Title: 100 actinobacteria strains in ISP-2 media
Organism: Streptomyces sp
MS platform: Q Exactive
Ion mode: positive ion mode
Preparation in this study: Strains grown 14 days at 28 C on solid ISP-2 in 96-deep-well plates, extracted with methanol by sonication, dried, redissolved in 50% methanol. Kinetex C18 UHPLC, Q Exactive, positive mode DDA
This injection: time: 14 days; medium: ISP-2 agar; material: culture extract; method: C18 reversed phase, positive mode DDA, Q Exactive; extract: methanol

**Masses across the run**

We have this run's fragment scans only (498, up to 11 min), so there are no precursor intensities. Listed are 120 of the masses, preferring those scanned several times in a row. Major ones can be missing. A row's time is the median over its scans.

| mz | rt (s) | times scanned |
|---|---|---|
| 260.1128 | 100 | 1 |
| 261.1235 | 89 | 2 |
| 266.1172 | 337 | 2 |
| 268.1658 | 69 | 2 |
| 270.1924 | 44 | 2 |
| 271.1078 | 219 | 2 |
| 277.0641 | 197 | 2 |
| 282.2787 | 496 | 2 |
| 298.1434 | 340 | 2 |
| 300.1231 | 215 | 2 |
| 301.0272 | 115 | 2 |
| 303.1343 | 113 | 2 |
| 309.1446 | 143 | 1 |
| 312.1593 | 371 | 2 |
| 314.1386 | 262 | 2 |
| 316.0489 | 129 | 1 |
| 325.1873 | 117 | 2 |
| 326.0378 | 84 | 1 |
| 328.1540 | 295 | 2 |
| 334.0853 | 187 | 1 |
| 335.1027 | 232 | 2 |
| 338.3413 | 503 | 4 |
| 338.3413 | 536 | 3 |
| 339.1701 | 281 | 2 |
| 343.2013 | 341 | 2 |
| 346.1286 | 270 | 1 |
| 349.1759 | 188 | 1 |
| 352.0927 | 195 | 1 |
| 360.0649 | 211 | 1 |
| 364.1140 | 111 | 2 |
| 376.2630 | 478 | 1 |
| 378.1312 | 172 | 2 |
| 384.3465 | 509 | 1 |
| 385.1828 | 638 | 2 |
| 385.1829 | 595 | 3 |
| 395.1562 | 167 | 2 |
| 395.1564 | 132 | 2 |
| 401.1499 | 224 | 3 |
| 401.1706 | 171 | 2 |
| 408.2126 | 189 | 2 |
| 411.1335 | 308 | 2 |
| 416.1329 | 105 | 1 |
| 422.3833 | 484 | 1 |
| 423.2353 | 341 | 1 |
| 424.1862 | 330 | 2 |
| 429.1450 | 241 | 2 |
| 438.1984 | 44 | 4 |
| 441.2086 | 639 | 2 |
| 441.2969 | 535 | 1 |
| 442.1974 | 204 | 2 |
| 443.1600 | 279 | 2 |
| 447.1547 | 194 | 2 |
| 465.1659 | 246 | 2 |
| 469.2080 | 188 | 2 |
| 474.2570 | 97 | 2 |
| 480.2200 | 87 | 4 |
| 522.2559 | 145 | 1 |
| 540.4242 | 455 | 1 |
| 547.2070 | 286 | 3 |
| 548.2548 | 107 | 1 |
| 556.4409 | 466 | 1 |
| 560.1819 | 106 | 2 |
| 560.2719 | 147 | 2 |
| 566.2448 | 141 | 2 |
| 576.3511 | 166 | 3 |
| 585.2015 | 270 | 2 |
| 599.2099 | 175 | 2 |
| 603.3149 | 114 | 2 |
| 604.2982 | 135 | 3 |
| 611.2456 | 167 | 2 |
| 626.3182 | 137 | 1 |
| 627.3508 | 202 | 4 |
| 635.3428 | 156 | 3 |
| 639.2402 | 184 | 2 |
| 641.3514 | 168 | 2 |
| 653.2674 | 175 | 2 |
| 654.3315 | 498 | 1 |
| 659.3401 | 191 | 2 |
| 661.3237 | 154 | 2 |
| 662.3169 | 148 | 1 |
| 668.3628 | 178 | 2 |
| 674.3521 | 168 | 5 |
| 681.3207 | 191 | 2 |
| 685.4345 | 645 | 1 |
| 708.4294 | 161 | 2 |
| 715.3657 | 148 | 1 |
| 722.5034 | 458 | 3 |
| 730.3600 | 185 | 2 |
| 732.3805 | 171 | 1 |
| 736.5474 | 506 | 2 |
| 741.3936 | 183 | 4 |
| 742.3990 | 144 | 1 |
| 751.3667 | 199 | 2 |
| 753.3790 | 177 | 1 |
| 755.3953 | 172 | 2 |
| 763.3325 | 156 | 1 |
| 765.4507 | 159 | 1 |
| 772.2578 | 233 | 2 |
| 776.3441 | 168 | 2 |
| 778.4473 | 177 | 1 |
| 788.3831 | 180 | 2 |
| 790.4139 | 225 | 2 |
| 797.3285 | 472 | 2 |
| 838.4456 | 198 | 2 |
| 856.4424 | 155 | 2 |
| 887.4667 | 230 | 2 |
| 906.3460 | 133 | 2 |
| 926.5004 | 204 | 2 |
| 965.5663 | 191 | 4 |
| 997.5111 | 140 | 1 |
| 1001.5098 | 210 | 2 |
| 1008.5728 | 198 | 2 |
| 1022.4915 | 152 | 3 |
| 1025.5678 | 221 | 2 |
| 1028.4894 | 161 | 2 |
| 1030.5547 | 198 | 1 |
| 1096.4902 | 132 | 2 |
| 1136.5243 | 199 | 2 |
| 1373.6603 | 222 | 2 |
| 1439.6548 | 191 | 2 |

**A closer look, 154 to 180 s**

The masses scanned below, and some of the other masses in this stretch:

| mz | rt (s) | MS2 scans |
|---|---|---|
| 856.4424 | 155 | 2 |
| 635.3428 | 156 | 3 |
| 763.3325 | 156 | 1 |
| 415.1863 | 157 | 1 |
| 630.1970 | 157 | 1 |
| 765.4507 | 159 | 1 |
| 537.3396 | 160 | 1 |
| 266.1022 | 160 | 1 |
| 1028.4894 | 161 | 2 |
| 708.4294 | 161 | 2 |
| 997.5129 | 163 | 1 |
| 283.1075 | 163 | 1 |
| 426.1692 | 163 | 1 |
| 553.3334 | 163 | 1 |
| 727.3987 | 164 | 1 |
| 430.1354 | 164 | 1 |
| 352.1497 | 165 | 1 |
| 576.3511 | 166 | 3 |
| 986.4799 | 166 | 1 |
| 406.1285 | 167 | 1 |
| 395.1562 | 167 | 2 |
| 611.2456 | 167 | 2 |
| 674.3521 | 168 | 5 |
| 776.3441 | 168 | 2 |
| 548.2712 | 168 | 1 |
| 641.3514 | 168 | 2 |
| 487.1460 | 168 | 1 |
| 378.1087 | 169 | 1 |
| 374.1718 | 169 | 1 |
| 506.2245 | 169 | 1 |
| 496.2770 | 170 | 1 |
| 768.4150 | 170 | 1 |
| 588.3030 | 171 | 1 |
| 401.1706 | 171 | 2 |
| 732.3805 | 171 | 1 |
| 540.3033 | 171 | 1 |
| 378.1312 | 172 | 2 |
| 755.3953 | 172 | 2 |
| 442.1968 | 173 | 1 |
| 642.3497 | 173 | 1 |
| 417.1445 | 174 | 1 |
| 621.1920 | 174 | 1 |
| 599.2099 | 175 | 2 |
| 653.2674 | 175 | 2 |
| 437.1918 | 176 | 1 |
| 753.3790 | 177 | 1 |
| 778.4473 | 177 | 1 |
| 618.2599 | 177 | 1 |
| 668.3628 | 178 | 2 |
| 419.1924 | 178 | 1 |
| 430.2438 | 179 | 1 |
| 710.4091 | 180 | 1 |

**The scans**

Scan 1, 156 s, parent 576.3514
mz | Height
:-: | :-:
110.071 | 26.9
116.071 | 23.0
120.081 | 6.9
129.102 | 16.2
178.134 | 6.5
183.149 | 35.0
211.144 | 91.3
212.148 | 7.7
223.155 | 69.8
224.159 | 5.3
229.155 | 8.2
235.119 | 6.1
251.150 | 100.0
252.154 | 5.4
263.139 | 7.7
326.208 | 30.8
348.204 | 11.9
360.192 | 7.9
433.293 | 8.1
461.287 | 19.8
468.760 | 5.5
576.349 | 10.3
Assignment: Ion C28H46N7O6+, likely [M+H]+ of C28H45N7O6; structure open. Class: Polypeptides.
Peak assignments:
  576.349 C28H46N7O6+ (precursor)
  461.287 C23H37N6O4+
  360.192 C19H26N3O4+
  348.204 C17H26N5O3+
  263.139 C14H19N2O3+
  235.119 C11H15N4O2+
  229.155 C11H21N2O3+
  223.155 C11H19N4O+
  211.144 C11H19N2O2+
  183.149 C10H19N2O+
  178.134 C10H16N3+
  120.081 C8H10N+
  116.071 C5H10NO2+
  110.071 C5H8N3+
Chance of each structure for C28H45N7O6 [M+H]+:
  CC(C)CC(NC(=O)C1CCCN1C(=O)C(CC(C)C)NC(=O)C(N)Cc1cnc[nH]1)C(=O)N1CCCC1C(=O)O: 13%
  CCC(C)C(NC(=O)C1CCCN1C(=O)C(NC(=O)C(N)Cc1cnc[nH]1)C(C)CC)C(=O)N1CCCC1C(=O)O (in silico): 4%
  CCC(C)C(NC(=O)C(N)Cc1cnc[nH]1)C(=O)N1CCCC1C(=O)NC(CC(C)C)C(=O)N1CCCC1C(=O)O (in silico): 3%
  not listed: 80%

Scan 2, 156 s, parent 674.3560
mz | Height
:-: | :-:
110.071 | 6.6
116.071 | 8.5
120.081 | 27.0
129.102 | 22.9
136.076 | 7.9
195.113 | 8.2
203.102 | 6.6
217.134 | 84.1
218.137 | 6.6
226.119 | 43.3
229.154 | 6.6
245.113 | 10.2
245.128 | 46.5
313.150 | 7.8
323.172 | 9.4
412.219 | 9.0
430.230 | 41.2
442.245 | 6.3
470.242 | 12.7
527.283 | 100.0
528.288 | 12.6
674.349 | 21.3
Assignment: Likely CC(C)C(NC(=O)C(CO)NC(=O)C(CCC(N)=O)NC(=O)C1CCCN1C(=O)C1CCCN1C(=O)C(N)Cc1ccccc1)C(=O)O or a close isomer (C32H47N7O9, [M+H]+). Class: Polypeptides.
Peak assignments:
  674.349 C32H48N7O9+ (precursor)
  527.283 C23H39N6O8+
  430.230 C18H32N5O7+
  412.219 C18H30N5O6+
  245.128 C14H17N2O2+
  229.154 C11H21N2O3+
  226.119 C10H16N3O3+
  217.134 C13H17N2O+
  203.102 C8H15N2O4+
  195.113 C10H15N2O2+
  136.076 C8H10NO+
  120.081 C8H10N+
  116.071 C5H10NO2+
  110.071 C5H8N3+

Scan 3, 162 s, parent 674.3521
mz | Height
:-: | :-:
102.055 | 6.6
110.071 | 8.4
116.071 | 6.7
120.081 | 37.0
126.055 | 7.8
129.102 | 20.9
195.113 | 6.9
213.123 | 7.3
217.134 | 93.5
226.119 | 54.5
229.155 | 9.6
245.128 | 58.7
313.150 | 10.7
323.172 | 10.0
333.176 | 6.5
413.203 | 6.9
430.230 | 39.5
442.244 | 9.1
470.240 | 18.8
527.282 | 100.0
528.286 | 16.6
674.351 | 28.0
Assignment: Likely CC(C)C(NC(=O)C(CO)NC(=O)C(CCC(N)=O)NC(=O)C1CCCN1C(=O)C1CCCN1C(=O)C(N)Cc1ccccc1)C(=O)O or a close isomer (C32H47N7O9, [M+H]+). Class: Polypeptides.
Peak assignments:
  674.351 C32H48N7O9+ (precursor)
  527.282 C23H39N6O8+
  430.230 C18H32N5O7+
  413.203 C18H29N4O7+
  333.176 C13H25N4O6+
  245.128 C14H17N2O2+
  229.155 C11H21N2O3+
  226.119 C10H16N3O3+
  217.134 C13H17N2O+
  213.123 C10H17N2O3+
  195.113 C10H15N2O2+
  126.055 C6H8NO2+
  120.081 C8H10N+
  116.071 C5H10NO2+
  110.071 C5H8N3+
  102.055 C4H8NO2+

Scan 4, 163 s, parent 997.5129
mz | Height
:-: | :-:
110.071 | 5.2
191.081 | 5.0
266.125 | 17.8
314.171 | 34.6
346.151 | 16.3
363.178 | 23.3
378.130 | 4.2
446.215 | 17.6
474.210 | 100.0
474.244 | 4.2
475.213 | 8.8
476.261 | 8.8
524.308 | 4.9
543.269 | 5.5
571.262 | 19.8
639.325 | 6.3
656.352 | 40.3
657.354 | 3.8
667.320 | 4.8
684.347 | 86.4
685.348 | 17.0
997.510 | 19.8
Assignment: Ion C46H69N12O13+, likely [M+H]+ of C46H68N12O13; structure open.
Peak assignments:
  997.510 C46H69N12O13+ (precursor)
  266.125 C11H16N5O3+
  191.081 C10H11N2O2+
  110.071 C5H8N3+
Chance of each structure for C46H68N12O13 [M+H]+:
  CC(C)CC(NC(=O)C1CCCN1C(=O)C(CCC(N)=O)NC(=O)C(Cc1cnc[nH]1)NC(=O)C1CCCN1C(=O)C1CCC(=O)N1)C(=O)N1CCCC1C(=O)N1CCCC1C(=O)NC(C(=O)O)C(C)O (in silico): 8%
  CCC(C)C(NC(=O)C1CCCN1C(=O)C(CCC(N)=O)NC(=O)C(Cc1cnc[nH]1)NC(=O)C1CCCN1C(=O)C1CCC(=O)N1)C(=O)N1CCCC1C(=O)N1CCCC1C(=O)NC(C(=O)O)C(C)O (in silico): 3%
  not listed: 89%

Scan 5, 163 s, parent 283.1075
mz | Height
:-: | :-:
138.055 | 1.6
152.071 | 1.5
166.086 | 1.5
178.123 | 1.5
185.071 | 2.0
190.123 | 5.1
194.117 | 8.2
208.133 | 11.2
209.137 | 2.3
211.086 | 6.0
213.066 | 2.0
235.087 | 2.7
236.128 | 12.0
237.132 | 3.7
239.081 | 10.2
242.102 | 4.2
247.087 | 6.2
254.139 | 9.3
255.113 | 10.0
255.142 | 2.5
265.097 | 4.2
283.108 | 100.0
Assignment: Ion C16H15N2O3+, likely [M+H]+ of C16H14N2O3; structure open.

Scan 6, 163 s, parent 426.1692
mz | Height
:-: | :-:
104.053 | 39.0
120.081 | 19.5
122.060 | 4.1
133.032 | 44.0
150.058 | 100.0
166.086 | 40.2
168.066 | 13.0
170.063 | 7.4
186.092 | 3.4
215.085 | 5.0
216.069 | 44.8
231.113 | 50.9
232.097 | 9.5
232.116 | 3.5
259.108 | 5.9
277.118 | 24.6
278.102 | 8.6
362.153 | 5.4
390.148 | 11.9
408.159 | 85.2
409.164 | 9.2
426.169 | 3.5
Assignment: Ion C19H28N3O6S+, likely [M+H]+ of C19H27N3O6S; structure open. Class: Carboxylic acids and derivatives.
Peak assignments:
  426.169 C19H28N3O6S+ (precursor)
  408.159 C19H26N3O5S+ (loss of H2O)
  390.148 C19H24N3O4S+ (loss of 2 H2O)
  362.153 C18H24N3O3S+ (loss of CH2O2 + H2O)
  278.102 C14H16NO5+
  277.118 C14H17N2O4+
  259.108 C14H15N2O3+
  232.097 C13H14NO3+
  231.113 C13H15N2O2+
  216.069 C9H14NO3S+
  170.063 C8H12NOS+
  168.066 C8H10NO3+
  166.086 C9H12NO2+
  150.058 C5H12NO2S+
  133.032 C5H9O2S+
  122.060 C7H8NO+
  120.081 C8H10N+
  104.053 C4H10NS+
Chance of each structure for C19H27N3O6S [M+H]+:
  CSCCC(NC(=O)CCC(N)C(=O)NC(Cc1ccccc1)C(=O)O)C(=O)O (in silico): 21%
  not listed: 79%

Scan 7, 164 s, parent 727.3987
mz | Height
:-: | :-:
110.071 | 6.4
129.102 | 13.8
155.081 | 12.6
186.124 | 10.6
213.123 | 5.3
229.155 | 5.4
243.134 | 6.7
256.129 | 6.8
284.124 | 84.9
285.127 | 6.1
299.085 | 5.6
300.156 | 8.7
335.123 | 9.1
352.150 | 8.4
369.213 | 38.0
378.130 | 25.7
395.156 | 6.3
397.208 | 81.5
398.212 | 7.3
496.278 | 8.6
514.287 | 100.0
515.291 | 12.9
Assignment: Ion C32H55N8O11+, likely [M+H]+ of C32H54N8O11; structure open.
Peak assignments:
  514.287 C23H40N5O8+
  335.123 C16H19N2O6+
  256.129 C11H18N3O4+
  229.155 C11H21N2O3+
  213.123 C10H17N2O3+
  186.124 C8H16N3O2+
  155.081 C7H11N2O2+
  110.071 C5H8N3+
Chance of each structure for C32H54N8O11 [M+H]+:
  CCC(C)C(NC(=O)C(CCC(=O)O)NC(=O)CNC(=O)C1CCCN1C(=O)C(NC(=O)C(N)CC(N)=O)C(C)C)C(=O)NC(C(=O)O)C(C)C (in silico): 8%
  CC(C)CC(NC(=O)C(CCC(=O)O)NC(=O)CNC(=O)C1CCCN1C(=O)C(NC(=O)C(N)CC(N)=O)C(C)C)C(=O)NC(C(=O)O)C(C)C (in silico): 3%
  not listed: 89%

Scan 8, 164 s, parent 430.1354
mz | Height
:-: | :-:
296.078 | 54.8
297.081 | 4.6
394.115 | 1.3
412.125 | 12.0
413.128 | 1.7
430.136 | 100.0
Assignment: The ion is C19H20N5O7+.
Peak assignments:
  430.136 C19H20N5O7+ (precursor)
  412.125 C19H18N5O6+ (loss of H2O)

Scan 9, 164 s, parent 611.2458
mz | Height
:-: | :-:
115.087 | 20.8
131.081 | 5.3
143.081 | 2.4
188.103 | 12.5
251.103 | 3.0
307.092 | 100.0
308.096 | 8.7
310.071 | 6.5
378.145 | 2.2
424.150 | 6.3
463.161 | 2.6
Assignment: Low-mass fragments fit 131.081 C5H11N2O2+, 115.087 C5H11N2O+. Formula candidates: C29H35N6O9+ 0.19. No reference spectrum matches.

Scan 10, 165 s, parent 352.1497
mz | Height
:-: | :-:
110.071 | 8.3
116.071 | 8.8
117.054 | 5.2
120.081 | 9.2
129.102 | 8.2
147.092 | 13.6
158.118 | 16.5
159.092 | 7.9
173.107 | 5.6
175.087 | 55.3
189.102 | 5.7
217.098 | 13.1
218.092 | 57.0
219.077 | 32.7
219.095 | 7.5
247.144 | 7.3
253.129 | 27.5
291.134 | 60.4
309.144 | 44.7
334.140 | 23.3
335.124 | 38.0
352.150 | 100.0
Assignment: The ion is C16H22N3O6+.
Peak assignments:
  352.150 C16H22N3O6+ (precursor)
  335.124 C16H19N2O6+ (loss of NH3)
  334.140 C16H20N3O5+ (loss of H2O)
  309.144 C15H21N2O5+ (loss of HNCO)
  291.134 C15H19N2O4+ (loss of CH3NO2)
  247.144 C14H19N2O2+
  219.077 C11H11N2O3+
  218.092 C11H12N3O2+
  217.098 C12H13N2O2+
  189.102 C11H13N2O+
  175.087 C10H11N2O+
  173.107 C11H13N2+
  159.092 C10H11N2+
  158.118 C8H16NO2+
  147.092 C9H11N2+
  120.081 C8H10N+
  117.054 C5H9O3+
  116.071 C5H10NO2+
  110.071 C5H8N3+

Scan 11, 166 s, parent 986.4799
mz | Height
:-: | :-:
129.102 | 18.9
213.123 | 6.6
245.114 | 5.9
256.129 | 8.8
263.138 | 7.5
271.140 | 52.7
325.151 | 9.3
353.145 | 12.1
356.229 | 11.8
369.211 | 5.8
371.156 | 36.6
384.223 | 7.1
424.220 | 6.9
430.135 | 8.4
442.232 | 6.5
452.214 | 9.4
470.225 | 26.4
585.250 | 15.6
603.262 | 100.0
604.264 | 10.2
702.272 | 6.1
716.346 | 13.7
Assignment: No formula scored well. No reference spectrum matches.

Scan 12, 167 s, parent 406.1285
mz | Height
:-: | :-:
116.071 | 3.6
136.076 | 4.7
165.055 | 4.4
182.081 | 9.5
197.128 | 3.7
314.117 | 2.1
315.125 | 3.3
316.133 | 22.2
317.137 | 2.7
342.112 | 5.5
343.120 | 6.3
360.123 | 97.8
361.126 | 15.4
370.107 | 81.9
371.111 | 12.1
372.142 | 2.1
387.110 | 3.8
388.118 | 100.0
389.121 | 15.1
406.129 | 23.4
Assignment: Ion formula probably C23H20NO6+.
Peak assignments:
  406.129 C23H20NO6+ (precursor)
  388.118 C23H18NO5+ (loss of H2O)
  370.107 C23H16NO4+ (loss of 2 H2O)
  360.123 C22H18NO4+ (loss of CH2O2)
  342.112 C22H16NO3+ (loss of CH2O2 + H2O)
  316.133 C21H18NO2+ (loss of C2H2O4)
  182.081 C9H12NO3+
  165.055 C9H9O3+
  136.076 C8H10NO+

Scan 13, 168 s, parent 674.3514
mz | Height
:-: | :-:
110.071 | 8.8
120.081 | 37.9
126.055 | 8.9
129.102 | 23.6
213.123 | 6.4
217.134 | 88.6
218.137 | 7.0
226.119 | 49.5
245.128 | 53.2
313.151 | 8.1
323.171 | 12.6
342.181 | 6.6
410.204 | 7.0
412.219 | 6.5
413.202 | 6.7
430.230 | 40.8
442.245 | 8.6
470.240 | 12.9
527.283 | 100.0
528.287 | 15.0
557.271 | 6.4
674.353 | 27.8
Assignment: Likely CC(C)C(NC(=O)C(CO)NC(=O)C(CCC(N)=O)NC(=O)C1CCCN1C(=O)C1CCCN1C(=O)C(N)Cc1ccccc1)C(=O)O or a close isomer (C32H47N7O9, [M+H]+). Class: Polypeptides.
Peak assignments:
  674.353 C32H48N7O9+ (precursor)
  557.271 C27H37N6O7+
  527.283 C23H39N6O8+
  430.230 C18H32N5O7+
  413.202 C18H29N4O7+
  412.219 C18H30N5O6+
  410.204 C18H28N5O6+
  342.181 C19H24N3O3+
  245.128 C14H17N2O2+
  226.119 C10H16N3O3+
  217.134 C13H17N2O+
  213.123 C10H17N2O3+
  126.055 C6H8NO2+
  120.081 C8H10N+
  110.071 C5H8N3+

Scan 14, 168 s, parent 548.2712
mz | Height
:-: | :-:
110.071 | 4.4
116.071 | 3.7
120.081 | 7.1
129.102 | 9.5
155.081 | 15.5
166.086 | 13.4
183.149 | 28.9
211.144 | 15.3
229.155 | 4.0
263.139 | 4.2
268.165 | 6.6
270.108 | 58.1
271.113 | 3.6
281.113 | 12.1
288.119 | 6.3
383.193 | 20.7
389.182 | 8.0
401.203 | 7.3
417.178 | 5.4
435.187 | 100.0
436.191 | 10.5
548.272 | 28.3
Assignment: Ion C26H38N5O8+, likely [M+H]+ of C26H37N5O8; structure open.
Peak assignments:
  548.272 C26H38N5O8+ (precursor)
  435.187 C20H27N4O7+
  417.178 C20H25N4O6+
  401.203 C17H29N4O7+
  389.182 C19H25N4O5+
  383.193 C17H27N4O6+
  288.119 C11H18N3O6+
  281.113 C13H17N2O5+
  270.108 C11H16N3O5+
  268.165 C13H22N3O3+
  263.139 C14H19N2O3+
  229.155 C11H21N2O3+
  211.144 C11H19N2O2+
  183.149 C10H19N2O+
  166.086 C9H12NO2+
  155.081 C7H11N2O2+
  120.081 C8H10N+
  110.071 C5H8N3+

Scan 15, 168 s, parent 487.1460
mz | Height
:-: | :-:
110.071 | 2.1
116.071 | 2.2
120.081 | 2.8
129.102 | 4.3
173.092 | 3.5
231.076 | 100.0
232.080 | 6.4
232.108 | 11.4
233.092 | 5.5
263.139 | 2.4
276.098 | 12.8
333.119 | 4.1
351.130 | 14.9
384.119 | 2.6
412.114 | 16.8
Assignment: Mass differences fit C2H5NO2 to 412.114. Formula candidates: C22H23N4O9+ 0.09. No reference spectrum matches.

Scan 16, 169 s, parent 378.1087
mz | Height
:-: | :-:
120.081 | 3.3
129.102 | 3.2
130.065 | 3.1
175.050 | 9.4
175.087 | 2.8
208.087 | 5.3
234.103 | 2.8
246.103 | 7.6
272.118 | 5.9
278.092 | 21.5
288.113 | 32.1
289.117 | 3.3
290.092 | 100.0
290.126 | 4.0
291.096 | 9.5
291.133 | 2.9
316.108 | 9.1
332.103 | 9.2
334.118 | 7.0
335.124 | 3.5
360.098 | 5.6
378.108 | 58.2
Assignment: Ion C20H16N3O5+, likely [M+H]+ of C20H15N3O5; structure open.
Peak assignments:
  378.108 C20H16N3O5+ (precursor)
  360.098 C20H14N3O4+ (loss of H2O)
  334.118 C19H16N3O3+ (loss of CO2)
  332.103 C19H14N3O3+ (loss of CH2O2)
  316.108 C19H14N3O2+ (loss of CH2O3)
  290.092 C17H12N3O2+ (loss of C3H4O3)
  288.113 C18H14N3O+ (loss of C2H2O4)
  278.092 C16H12N3O2+
  272.118 C18H14N3+
  246.103 C16H12N3+
  208.087 C13H10N3+
  175.050 C9H7N2O2+

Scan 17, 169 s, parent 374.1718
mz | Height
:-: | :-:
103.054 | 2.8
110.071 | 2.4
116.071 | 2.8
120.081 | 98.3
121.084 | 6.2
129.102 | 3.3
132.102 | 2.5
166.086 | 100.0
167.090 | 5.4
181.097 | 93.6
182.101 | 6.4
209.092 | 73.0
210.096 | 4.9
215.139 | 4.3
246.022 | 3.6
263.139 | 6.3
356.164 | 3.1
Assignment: Ion C19H24N3O5+, likely [M+H]+ of C19H23N3O5; structure open.
Peak assignments:
  263.139 C14H19N2O3+
  215.139 C10H19N2O3+
  209.092 C10H13N2O3+
  181.097 C9H13N2O2+
  166.086 C9H12NO2+
  120.081 C8H10N+
Chance of each structure for C19H23N3O5 [M+H]+:
  O=C1CCC(C(=O)N2CCCC2C(=O)NC(Cc2ccccc2)C(=O)O)N1 (in silico): 12%
  O=C1CCC(C(=O)NC(Cc2ccccc2)C(=O)N2CCCC2C(=O)O)N1: 5%
  not listed: 83%

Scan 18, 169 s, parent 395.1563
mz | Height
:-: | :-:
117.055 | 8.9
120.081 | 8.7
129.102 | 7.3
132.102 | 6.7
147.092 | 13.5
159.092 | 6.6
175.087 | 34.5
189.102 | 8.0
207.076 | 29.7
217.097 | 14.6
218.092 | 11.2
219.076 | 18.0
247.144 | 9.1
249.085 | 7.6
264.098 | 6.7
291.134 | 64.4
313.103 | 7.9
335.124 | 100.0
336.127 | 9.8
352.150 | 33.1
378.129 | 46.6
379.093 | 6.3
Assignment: Ion C17H23N4O7+, likely [M+H]+ of C17H22N4O7; structure open.
Peak assignments:
  378.129 C17H20N3O7+ (loss of NH3)
  352.150 C16H22N3O6+ (loss of HNCO)
  335.124 C16H19N2O6+ (loss of CH4N2O)
  313.103 C13H17N2O7+ (loss of C4H6N2)
  291.134 C15H19N2O4+
  264.098 C12H14N3O4+
  247.144 C14H19N2O2+
  219.076 C11H11N2O3+
  218.092 C11H12N3O2+
  217.097 C12H13N2O2+
  207.076 C10H11N2O3+
  189.102 C11H13N2O+
  175.087 C10H11N2O+
  159.092 C10H11N2+
  147.092 C9H11N2+
  132.102 C6H14NO2+
  120.081 C8H10N+
  117.055 C5H9O3+
Chance of each structure for C17H22N4O7 [M+H]+:
  Cc1cc2nc(C(=O)NC(N)=O)c(=O)n(CC(O)C(O)C(O)CO)c2cc1C (in silico): 11%
  not listed: 89%

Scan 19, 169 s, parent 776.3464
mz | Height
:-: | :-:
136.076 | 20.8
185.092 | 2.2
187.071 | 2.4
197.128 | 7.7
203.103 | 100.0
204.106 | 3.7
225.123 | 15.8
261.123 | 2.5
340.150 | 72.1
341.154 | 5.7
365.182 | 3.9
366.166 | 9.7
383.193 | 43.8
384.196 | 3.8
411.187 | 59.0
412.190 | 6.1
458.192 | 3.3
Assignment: Ion C35H50N7O13+, likely [M+H]+ of C35H49N7O13; structure open.
Peak assignments:
  225.123 C11H17N2O3+
  203.103 C8H15N2O4+
  197.128 C10H17N2O2+
  136.076 C8H10NO+
Chance of each structure for C35H49N7O13 [M+H]+:
  CC(C)CC(NC(=O)C1CCC(=O)N1)C(=O)NC(CC(=O)O)C(=O)NC(C)C(=O)NC(Cc1ccc(O)cc1)C(=O)N1CCCC1C(=O)NC(CO)C(=O)O (in silico): 10%
  not listed: 90%

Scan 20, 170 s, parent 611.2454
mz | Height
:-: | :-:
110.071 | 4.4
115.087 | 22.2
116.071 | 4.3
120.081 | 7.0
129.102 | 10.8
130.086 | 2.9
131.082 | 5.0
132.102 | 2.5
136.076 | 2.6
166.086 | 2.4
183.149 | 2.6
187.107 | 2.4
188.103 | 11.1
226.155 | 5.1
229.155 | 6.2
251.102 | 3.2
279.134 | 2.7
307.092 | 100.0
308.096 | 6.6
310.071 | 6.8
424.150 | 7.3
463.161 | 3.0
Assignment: Low-mass fragments fit 131.082 C5H11N2O2+, 120.081 C8H10N+, 115.087 C5H11N2O+. No formula scored well. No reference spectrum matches.

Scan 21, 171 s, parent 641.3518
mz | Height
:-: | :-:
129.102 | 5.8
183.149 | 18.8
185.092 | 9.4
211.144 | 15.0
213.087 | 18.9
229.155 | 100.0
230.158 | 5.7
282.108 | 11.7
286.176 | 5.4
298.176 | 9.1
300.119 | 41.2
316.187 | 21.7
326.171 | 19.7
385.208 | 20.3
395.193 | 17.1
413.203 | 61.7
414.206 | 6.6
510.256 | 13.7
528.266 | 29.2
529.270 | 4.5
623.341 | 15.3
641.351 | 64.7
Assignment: Ion C29H49N6O10+, likely [M+H]+ of C29H48N6O10; structure open.
Peak assignments:
  641.351 C29H49N6O10+ (precursor)
  623.341 C29H47N6O9+ (loss of H2O)
  528.266 C23H38N5O9+
  510.256 C23H36N5O8+
  413.203 C18H29N4O7+
  326.171 C15H24N3O5+
  316.187 C14H26N3O5+
  300.119 C12H18N3O6+
  298.176 C14H24N3O4+
  286.176 C13H24N3O4+
  282.108 C12H16N3O5+
  229.155 C11H21N2O3+
  213.087 C9H13N2O4+
  211.144 C11H19N2O2+
  185.092 C8H13N2O3+
  183.149 C10H19N2O+

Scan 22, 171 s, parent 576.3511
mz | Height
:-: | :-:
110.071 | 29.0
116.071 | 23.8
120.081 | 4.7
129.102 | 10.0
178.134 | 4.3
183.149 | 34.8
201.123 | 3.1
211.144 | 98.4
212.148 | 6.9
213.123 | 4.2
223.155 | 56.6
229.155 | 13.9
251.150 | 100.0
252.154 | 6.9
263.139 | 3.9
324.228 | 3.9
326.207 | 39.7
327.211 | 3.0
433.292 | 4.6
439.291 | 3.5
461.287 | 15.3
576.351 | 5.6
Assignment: Ion C28H46N7O6+, likely [M+H]+ of C28H45N7O6; structure open.
Peak assignments:
  576.351 C28H46N7O6+ (precursor)
  461.287 C23H37N6O4+
  433.292 C22H37N6O3+
  229.155 C11H21N2O3+
  223.155 C11H19N4O+
  213.123 C10H17N2O3+
  211.144 C11H19N2O2+
  183.149 C10H19N2O+
  178.134 C10H16N3+
  120.081 C8H10N+
  116.071 C5H10NO2+
  110.071 C5H8N3+
Chance of each structure for C28H45N7O6 [M+H]+:
  CC(C)CC(NC(=O)C1CCCN1C(=O)C(CC(C)C)NC(=O)C(N)Cc1cnc[nH]1)C(=O)N1CCCC1C(=O)O: 13%
  CCC(C)C(NC(=O)C1CCCN1C(=O)C(NC(=O)C(N)Cc1cnc[nH]1)C(C)CC)C(=O)N1CCCC1C(=O)O (in silico): 4%
  CCC(C)C(NC(=O)C(N)Cc1cnc[nH]1)C(=O)N1CCCC1C(=O)NC(CC(C)C)C(=O)N1CCCC1C(=O)O (in silico): 3%
  not listed: 80%

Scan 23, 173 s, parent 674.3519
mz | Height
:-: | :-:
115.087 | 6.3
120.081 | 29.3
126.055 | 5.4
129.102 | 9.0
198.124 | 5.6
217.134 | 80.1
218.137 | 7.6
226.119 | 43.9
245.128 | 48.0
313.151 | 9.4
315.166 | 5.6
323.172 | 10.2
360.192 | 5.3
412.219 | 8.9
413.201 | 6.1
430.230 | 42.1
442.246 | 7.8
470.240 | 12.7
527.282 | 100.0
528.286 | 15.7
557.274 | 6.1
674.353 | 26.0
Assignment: Likely CC(C)C(NC(=O)C(CO)NC(=O)C(CCC(N)=O)NC(=O)C1CCCN1C(=O)C1CCCN1C(=O)C(N)Cc1ccccc1)C(=O)O or a close isomer (C32H47N7O9, [M+H]+). Class: Polypeptides.
Peak assignments:
  674.353 C32H48N7O9+ (precursor)
  527.282 C23H39N6O8+
  430.230 C18H32N5O7+
  412.219 C18H30N5O6+
  245.128 C14H17N2O2+
  226.119 C10H16N3O3+
  217.134 C13H17N2O+
  198.124 C9H16N3O2+
  126.055 C6H8NO2+
  120.081 C8H10N+
  115.087 C5H11N2O+

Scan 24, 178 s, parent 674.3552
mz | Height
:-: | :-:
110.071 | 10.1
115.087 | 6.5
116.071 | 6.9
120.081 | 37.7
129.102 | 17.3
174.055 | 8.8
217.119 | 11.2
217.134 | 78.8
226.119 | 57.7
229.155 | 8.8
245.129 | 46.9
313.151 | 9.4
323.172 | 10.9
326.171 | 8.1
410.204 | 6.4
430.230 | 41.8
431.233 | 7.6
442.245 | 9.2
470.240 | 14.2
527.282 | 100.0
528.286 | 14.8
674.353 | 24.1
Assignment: Likely CC(C)C(NC(=O)C(CO)NC(=O)C(CCC(N)=O)NC(=O)C1CCCN1C(=O)C1CCCN1C(=O)C(N)Cc1ccccc1)C(=O)O or a close isomer (C32H47N7O9, [M+H]+). Class: Polypeptides.
Peak assignments:
  674.353 C32H48N7O9+ (precursor)
  527.282 C23H39N6O8+
  430.230 C18H32N5O7+
  410.204 C18H28N5O6+
  323.172 C15H23N4O4+
  245.129 C14H17N2O2+
  229.155 C11H21N2O3+
  226.119 C10H16N3O3+
  217.134 C13H17N2O+
  174.055 C10H8NO2+
  120.081 C8H10N+
  116.071 C5H10NO2+
  115.087 C5H11N2O+
  110.071 C5H8N3+

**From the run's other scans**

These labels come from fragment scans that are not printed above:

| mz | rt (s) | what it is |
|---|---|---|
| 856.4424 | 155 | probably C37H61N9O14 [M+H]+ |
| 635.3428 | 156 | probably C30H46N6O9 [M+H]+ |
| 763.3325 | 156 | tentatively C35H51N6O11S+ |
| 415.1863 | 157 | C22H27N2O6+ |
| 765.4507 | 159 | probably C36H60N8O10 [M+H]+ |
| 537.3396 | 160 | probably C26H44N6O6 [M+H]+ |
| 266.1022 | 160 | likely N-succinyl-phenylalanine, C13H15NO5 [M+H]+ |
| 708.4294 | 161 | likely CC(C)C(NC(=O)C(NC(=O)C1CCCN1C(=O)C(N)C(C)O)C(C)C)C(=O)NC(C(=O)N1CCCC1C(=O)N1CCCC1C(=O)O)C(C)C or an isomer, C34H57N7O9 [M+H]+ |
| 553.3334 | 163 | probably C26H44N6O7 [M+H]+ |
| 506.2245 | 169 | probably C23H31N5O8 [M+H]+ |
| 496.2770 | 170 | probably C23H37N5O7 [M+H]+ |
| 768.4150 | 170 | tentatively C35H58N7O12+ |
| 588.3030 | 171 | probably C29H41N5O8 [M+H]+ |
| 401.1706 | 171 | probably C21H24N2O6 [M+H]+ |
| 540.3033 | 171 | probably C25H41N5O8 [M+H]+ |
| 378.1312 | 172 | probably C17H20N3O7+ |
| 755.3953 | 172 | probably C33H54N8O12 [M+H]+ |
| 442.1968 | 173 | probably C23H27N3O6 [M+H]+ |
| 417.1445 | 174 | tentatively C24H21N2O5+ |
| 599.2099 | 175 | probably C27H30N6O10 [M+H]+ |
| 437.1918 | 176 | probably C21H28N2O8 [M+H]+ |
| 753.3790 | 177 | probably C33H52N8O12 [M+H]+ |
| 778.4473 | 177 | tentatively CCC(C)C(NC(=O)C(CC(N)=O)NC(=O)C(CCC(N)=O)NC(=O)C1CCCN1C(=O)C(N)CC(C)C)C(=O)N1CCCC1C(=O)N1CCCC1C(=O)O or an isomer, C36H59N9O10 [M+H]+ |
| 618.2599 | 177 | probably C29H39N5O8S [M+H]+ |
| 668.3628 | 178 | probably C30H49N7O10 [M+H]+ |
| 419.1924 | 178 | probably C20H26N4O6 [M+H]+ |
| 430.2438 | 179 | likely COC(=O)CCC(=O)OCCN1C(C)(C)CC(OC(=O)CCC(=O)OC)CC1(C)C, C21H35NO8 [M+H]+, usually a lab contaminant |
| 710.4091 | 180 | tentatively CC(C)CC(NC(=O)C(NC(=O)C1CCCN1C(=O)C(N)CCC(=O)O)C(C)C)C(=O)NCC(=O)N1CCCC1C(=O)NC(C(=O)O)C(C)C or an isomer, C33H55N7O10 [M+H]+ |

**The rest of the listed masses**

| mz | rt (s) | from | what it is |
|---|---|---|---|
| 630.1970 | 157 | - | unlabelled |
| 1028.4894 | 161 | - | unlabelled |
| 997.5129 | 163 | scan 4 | probably C46H68N12O13 [M+H]+ |
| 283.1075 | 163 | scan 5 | probably C16H14N2O3 [M+H]+ |
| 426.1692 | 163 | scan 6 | probably C19H27N3O6S [M+H]+ |
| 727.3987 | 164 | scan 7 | probably C32H54N8O11 [M+H]+ |
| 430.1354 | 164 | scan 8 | C19H20N5O7+ |
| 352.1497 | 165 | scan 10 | C16H22N3O6+ |
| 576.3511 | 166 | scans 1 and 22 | probably C28H45N7O6 [M+H]+ |
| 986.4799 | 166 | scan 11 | unlabelled |
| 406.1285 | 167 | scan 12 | tentatively C23H20NO6+ |
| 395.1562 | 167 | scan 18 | probably C17H22N4O7 [M+H]+ |
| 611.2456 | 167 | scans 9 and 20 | unlabelled |
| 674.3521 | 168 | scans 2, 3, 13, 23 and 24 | likely CC(C)C(NC(=O)C(CO)NC(=O)C(CCC(N)=O)NC(=O)C1CCCN1C(=O)C1CCCN1C(=O)C(N)Cc1ccccc1)C(=O)O or an isomer, C32H47N7O9 [M+H]+ |
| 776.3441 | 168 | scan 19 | probably C35H49N7O13 [M+H]+ |
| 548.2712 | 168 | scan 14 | probably C26H37N5O8 [M+H]+ |
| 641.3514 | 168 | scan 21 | probably C29H48N6O10 [M+H]+ |
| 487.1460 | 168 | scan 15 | unlabelled |
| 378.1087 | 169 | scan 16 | probably C20H15N3O5 [M+H]+ |
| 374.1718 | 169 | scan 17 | probably C19H23N3O5 [M+H]+ |
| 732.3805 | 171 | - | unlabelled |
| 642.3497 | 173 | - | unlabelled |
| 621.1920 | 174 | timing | probably [M+Na]+ of the molecule that gives 599.2099 (C27H30N6O10) |
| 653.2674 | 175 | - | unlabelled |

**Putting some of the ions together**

- At 175 s, 2 masses probably come from one molecule, C27H30N6O10: 599.2099 [M+H]+ and 621.1920 [M+Na]+.